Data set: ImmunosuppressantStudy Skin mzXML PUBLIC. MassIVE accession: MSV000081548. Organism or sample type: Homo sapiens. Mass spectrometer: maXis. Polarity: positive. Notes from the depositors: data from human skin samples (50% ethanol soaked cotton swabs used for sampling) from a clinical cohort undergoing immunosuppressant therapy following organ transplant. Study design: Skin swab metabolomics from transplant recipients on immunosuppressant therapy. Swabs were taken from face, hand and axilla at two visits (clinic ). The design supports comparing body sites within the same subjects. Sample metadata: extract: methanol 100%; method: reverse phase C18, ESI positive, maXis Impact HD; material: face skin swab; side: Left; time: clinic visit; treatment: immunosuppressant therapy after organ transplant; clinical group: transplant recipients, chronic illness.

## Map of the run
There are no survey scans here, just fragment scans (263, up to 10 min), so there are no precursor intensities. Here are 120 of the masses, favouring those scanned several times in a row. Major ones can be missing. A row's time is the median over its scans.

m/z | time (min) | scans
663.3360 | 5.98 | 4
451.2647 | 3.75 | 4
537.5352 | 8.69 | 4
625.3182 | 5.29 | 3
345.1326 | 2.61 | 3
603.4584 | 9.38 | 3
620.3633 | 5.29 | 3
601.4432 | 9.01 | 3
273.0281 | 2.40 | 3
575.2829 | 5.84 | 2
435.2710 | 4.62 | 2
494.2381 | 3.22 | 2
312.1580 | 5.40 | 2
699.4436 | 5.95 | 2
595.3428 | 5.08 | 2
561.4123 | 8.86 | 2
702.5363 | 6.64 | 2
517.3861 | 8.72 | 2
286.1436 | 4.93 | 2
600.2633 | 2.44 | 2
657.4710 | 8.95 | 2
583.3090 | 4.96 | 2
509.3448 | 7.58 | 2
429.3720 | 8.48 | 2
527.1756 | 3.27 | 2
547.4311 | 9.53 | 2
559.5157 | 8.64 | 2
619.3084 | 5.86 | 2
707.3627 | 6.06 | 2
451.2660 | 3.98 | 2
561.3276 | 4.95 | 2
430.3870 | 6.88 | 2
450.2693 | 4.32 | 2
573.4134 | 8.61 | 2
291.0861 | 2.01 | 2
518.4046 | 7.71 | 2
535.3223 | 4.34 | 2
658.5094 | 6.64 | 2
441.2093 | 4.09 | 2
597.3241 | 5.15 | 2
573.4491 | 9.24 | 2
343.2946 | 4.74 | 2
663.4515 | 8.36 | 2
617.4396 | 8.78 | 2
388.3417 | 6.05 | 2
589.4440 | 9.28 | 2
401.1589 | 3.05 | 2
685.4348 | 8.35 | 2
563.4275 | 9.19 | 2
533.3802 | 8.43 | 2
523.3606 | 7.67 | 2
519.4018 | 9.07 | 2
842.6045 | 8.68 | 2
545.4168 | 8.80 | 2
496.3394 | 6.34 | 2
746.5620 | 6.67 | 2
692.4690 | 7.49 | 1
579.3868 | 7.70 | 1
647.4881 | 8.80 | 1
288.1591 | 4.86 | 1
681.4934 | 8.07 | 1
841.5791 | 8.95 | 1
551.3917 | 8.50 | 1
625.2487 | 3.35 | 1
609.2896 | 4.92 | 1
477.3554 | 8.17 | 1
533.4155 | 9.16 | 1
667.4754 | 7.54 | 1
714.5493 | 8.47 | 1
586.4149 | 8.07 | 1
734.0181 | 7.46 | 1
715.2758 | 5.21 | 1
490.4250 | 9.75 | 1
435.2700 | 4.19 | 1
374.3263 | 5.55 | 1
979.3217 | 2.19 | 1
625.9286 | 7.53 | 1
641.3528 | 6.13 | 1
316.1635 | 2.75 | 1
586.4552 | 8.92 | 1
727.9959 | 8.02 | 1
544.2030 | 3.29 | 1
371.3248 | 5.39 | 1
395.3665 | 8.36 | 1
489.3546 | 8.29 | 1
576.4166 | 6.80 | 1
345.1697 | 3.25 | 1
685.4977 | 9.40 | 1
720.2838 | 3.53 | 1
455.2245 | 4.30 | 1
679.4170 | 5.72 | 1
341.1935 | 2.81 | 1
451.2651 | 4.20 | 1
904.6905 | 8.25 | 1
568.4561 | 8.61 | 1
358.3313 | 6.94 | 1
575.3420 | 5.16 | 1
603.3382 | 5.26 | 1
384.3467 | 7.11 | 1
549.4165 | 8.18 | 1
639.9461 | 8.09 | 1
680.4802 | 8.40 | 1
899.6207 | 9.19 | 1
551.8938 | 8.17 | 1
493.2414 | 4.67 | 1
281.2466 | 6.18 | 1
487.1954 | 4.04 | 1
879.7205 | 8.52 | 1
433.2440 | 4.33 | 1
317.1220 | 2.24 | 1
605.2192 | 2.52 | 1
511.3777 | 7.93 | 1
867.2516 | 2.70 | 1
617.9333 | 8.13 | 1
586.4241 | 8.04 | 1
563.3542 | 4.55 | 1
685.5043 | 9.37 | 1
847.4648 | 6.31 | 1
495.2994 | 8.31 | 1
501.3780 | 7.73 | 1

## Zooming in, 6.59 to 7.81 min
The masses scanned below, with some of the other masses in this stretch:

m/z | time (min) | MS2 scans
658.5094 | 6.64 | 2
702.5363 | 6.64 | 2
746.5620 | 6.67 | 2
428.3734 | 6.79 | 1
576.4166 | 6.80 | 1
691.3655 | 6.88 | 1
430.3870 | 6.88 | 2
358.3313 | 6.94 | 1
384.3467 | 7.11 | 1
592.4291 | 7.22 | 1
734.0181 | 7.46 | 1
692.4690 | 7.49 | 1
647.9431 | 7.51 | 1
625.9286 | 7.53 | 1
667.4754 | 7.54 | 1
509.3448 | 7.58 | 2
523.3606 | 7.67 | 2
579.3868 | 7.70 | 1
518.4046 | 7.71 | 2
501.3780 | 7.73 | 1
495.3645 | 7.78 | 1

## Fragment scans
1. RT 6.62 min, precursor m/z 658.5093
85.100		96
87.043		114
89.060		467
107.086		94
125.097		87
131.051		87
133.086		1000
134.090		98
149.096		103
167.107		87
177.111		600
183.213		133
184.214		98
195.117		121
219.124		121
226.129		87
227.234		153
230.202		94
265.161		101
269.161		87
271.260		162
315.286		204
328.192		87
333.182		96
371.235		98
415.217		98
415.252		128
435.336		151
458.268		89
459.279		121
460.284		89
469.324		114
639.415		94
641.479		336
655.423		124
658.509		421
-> [M+NH4]+ of C33H68O11; a weak lead is C13-Alcohol-10-ethoxylate, CCCCCCCCCCCCCOCCOCCOCCOCCOCCOCCOCCOCCOCCOCCO or something close to it. Likely class: Organooxygen compounds.
Peaks: 89.060 = C4H9O2+ | 107.086 = C8H11+ | 125.097 = C8H13O+ | 133.086 = C6H13O3+ | 149.096 = C10H13O+ | 167.107 = C10H15O2+ | 195.117 = C15H15+ | 219.124 = C10H19O5+ | 226.129 = C8H20NO6+ | 269.161 = C11H25O7+ | 415.252 = C18H39O10+ | 459.279 = C20H43O11+ | 658.509 = precursor

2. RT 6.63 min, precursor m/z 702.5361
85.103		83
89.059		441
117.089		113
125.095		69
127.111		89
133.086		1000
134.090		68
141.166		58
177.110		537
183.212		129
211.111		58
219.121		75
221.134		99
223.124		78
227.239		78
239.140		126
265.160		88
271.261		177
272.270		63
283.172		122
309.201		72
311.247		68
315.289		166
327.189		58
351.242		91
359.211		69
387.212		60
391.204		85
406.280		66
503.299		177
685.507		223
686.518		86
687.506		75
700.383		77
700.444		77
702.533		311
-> Likely formula C35H72O12 ([M+NH4]+, ion C35H76NO12+). This scan alone may not settle the call.
Chance of each structure for C35H72O12 [M+NH4]+: CCCCCCCCCCCCCOCCOCCOCCOCCOCCOCCOCCOCCOCCOCCOCCO: 0.31 | CC(C)CCCCCCCCCCOCCOCCOCCOCCOCCOCCOCCOCCOCCOCCOCCO: 0.06 | not listed: 0.63
Peaks: 89.059 = C4H9O2+ | 125.095 = C8H13O+ | 127.111 = C8H15O+ | 133.086 = C6H13O3+ | 211.111 = C15H15O+ | 265.160 = C19H21O+ | 315.289 = C19H39O3+ | 685.507 = C35H73O12+ (loss of NH3) | 702.533 = precursor

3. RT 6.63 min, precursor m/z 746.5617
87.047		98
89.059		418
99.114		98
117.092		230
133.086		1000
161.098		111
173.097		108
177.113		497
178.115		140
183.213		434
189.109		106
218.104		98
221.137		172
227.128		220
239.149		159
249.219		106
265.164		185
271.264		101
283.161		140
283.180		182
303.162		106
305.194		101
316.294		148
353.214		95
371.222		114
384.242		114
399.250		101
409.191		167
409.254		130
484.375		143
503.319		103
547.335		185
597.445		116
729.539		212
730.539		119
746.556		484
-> Likely formula C37H76O13 ([M+NH4]+, ion C37H80NO13+).
Chance of each structure for C37H76O13 [M+NH4]+: CCCCCCCCCCCCCOCCOCCOCCOCCOCCOCCOCCOCCOCCOCCOCCOCCO: 0.32 | CC(C)CCCCCCCCCCOCCOCCOCCOCCOCCOCCOCCOCCOCCOCCOCCOCCO: 0.08 | not listed: 0.60
Peaks: 89.059 = C4H9O2+ | 117.092 = C6H13O2+ | 133.086 = C6H13O3+ | 173.097 = C12H13O+ | 177.113 = C8H17O4+ | 227.128 = C12H19O4+ | 239.149 = C10H23O6+ | 265.164 = C12H25O6+ | 271.264 = C17H35O2+ | 305.194 = C15H29O6+ | 371.222 = C23H31O4+ | 547.335 = C24H51O13+ | 729.539 = C37H77O13+ (loss of NH3) | 746.556 = precursor

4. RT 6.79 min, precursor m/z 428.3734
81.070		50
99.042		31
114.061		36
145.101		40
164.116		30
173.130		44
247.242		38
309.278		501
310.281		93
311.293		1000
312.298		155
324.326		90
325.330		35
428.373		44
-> [M]+ of C25H50NO4; a weak lead is CCCCCCCCC=CCCCCCCCC(=O)OCC[N+](C)(CCO)CCO or something close to it. This scan alone may not settle the call.
Peaks: 81.070 = C6H9+ | 309.278 = C20H37O2+ | 311.293 = C20H39O2+ | 324.326 = C21H42NO+ | 428.373 = precursor

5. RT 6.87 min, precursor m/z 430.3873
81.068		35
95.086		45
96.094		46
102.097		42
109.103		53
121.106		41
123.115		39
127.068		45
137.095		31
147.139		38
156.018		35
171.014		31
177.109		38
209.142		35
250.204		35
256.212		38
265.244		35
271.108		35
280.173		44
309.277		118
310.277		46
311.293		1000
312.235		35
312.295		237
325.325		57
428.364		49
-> Tentative composition C25H52NO4+. This scan alone may not settle the call.
Peaks: 95.086 = C7H11+ | 311.293 = C20H39O2+

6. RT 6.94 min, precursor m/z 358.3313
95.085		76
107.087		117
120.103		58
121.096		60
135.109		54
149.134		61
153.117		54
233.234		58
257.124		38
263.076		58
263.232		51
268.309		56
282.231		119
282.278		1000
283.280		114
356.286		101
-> Likely formula C21H43NO3 ([M+H]+, ion C21H44NO3+). This scan alone may not settle the call.
Chance of each structure for C21H43NO3 [M+H]+: CCCCCCCCCCCCCCCC(=O)NCCOCCOC (in silico): 0.11 | CCCCCCCCCCCCCCCC(=O)NCCOCC(C)O (in silico): 0.03 | not listed: 0.86
Peaks: 95.085 = C7H11+ | 120.103 = C5H14NO2+ | 282.278 = C18H36NO+ (loss of C3H8O2)

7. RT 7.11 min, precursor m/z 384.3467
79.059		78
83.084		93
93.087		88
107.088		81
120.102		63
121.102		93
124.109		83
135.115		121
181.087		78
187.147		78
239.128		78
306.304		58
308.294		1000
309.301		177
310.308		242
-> Tentative composition C23H46NO3+. This scan alone may not settle the call.
Peaks: 120.102 = C5H14NO2+ | 121.102 = C9H13+ | 308.294 = C20H38NO+ (loss of C3H8O2)

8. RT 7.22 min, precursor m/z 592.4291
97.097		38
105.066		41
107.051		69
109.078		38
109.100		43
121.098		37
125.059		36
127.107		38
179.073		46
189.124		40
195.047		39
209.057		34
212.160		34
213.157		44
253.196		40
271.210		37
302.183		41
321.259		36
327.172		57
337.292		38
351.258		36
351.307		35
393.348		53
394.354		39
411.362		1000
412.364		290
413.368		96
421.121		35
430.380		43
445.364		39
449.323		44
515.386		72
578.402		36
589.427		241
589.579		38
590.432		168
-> Tentative composition C35H59O7+. What was isolated is the M+1 isotope of that ion.

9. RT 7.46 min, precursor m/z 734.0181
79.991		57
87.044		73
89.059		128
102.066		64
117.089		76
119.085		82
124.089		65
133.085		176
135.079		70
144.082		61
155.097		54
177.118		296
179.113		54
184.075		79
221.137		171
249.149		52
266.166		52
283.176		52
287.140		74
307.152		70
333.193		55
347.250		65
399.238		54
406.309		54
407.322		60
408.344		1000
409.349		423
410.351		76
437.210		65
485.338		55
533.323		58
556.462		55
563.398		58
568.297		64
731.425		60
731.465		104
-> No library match. No formula scored well. By mass alone: 119.085 C9H11+, 89.059 C4H9O2+, 87.044 C4H7O2+.

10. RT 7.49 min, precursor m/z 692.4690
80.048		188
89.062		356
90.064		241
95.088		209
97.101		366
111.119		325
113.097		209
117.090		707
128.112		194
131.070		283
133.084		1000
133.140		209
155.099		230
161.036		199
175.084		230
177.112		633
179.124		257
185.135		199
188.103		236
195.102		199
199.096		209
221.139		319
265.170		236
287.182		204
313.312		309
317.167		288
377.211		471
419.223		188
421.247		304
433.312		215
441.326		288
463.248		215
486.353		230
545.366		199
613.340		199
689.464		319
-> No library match. No formula scored well. By mass alone: 113.097 C7H13O+, 97.101 C7H13+.

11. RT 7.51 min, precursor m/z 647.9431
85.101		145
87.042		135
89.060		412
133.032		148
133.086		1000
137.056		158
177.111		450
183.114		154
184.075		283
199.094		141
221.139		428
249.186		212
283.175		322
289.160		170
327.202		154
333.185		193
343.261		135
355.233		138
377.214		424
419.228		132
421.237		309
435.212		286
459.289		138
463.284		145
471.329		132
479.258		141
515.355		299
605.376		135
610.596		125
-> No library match. No formula scored well. By mass alone: 133.086 C6H13O3+, 89.060 C4H9O2+, 85.101 C6H13+.

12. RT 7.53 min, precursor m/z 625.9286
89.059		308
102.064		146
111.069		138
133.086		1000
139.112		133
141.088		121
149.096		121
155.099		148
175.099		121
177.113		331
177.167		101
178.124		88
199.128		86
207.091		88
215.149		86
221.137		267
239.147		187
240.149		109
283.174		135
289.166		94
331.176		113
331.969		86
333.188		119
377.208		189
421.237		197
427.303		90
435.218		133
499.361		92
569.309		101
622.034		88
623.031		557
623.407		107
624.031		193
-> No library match. No formula scored well. By mass alone: 139.112 C9H15O+, 133.086 C6H13O3+, 89.059 C4H9O2+.

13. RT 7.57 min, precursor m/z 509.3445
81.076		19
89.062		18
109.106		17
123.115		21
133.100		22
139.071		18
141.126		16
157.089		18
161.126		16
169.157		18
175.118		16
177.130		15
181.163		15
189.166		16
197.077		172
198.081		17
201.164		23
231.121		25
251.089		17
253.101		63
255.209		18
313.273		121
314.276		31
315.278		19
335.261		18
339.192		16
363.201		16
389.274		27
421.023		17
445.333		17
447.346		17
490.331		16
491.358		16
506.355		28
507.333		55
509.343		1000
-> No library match. No formula scored well.

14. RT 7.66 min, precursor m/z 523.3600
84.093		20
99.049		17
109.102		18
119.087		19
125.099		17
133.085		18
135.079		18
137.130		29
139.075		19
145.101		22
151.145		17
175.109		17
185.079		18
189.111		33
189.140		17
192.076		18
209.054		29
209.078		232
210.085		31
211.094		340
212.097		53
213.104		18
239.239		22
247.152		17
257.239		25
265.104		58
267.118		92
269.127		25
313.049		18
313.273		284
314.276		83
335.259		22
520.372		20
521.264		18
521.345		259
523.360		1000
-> Tentative composition C28H52NaO7+.
Peaks: 109.102 = C8H13+ | 119.087 = C9H11+ | 139.075 = C8H11O2+ | 145.101 = C11H13+ | 175.109 = C10H16NaO+ | 185.079 = C7H14NaO4+ | 189.111 = C9H17O4+ | 209.078 = C9H14NaO4+ | 211.094 = C9H16NaO4+ | 265.104 = C12H18NaO5+ | 313.273 = C19H37O3+ | 335.259 = C21H35O3+ | 523.360 = precursor

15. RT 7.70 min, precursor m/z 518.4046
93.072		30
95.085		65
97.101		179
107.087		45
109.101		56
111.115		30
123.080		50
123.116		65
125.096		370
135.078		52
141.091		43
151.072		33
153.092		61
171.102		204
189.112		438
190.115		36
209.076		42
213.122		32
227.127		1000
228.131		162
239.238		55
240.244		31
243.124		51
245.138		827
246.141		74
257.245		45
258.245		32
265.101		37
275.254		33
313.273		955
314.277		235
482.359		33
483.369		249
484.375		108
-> Tentative composition C28H56NO7+.
Peaks: 95.085 = C7H11+ | 97.101 = C7H13+ | 109.101 = C8H13+ | 123.080 = C8H11O+ | 123.116 = C9H15+ | 125.096 = C8H13O+ | 141.091 = C8H13O2+ | 171.102 = C9H15O3+ | 189.112 = C9H17O4+ | 227.127 = C12H19O4+ | 239.238 = C16H31O+ | 243.124 = C12H19O5+ | 245.138 = C12H21O5+ | 313.273 = C19H37O3+ | 483.369 = C28H51O6+ (loss of H2O + NH3)

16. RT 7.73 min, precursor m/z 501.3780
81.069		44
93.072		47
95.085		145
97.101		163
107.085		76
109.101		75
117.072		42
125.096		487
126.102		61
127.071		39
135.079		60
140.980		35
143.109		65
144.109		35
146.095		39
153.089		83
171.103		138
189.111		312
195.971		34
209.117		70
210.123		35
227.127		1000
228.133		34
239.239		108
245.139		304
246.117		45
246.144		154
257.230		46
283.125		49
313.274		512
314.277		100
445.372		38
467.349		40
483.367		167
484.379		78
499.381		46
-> Tentative composition C28H53O7+.
Peaks: 81.069 = C6H9+ | 95.085 = C7H11+ | 97.101 = C7H13+ | 107.085 = C8H11+ | 109.101 = C8H13+ | 125.096 = C8H13O+ | 171.103 = C9H15O3+ | 189.111 = C9H17O4+ | 209.117 = C12H17O3+ | 227.127 = C12H19O4+ | 245.139 = C12H21O5+ | 313.274 = C19H37O3+ | 483.367 = C28H51O6+ (loss of H2O)

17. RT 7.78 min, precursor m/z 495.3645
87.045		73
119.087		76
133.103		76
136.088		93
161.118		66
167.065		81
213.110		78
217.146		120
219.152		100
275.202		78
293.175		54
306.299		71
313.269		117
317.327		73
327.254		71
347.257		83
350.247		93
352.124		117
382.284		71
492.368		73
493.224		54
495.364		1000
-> Tentative composition C27H52NaO6+. This ion alone may not settle the call.

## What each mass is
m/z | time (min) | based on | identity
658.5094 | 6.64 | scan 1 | tentatively C13-Alcohol-10-ethoxylate or an isomer, C33H68O11 [M+NH4]+, usually a lab contaminant
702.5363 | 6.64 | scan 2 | probably C35H72O12 [M+NH4]+
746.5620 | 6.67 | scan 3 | probably C37H76O13 [M+NH4]+
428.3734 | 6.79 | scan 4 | tentatively CCCCCCCCC=CCCCCCCCC(=O)OCC[N+](C)(CCO)CCO or an isomer, C25H50NO4 [M]+, usually a lab contaminant
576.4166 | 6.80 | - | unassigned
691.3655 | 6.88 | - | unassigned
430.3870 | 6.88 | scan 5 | tentatively C25H52NO4+
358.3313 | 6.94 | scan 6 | probably C21H43NO3 [M+H]+
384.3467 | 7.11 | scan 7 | tentatively C23H46NO3+
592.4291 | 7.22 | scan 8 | perhaps an isotope peak of C35H59O7+
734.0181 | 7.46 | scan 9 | unassigned
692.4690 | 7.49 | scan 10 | unassigned
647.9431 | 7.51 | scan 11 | unassigned
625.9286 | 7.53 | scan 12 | unassigned
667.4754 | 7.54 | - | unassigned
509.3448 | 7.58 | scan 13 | unassigned
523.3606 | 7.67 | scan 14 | tentatively C28H52NaO7+
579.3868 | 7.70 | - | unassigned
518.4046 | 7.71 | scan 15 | tentatively C28H56NO7+
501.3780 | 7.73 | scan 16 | tentatively C28H53O7+
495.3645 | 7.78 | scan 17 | tentatively C27H52NaO6+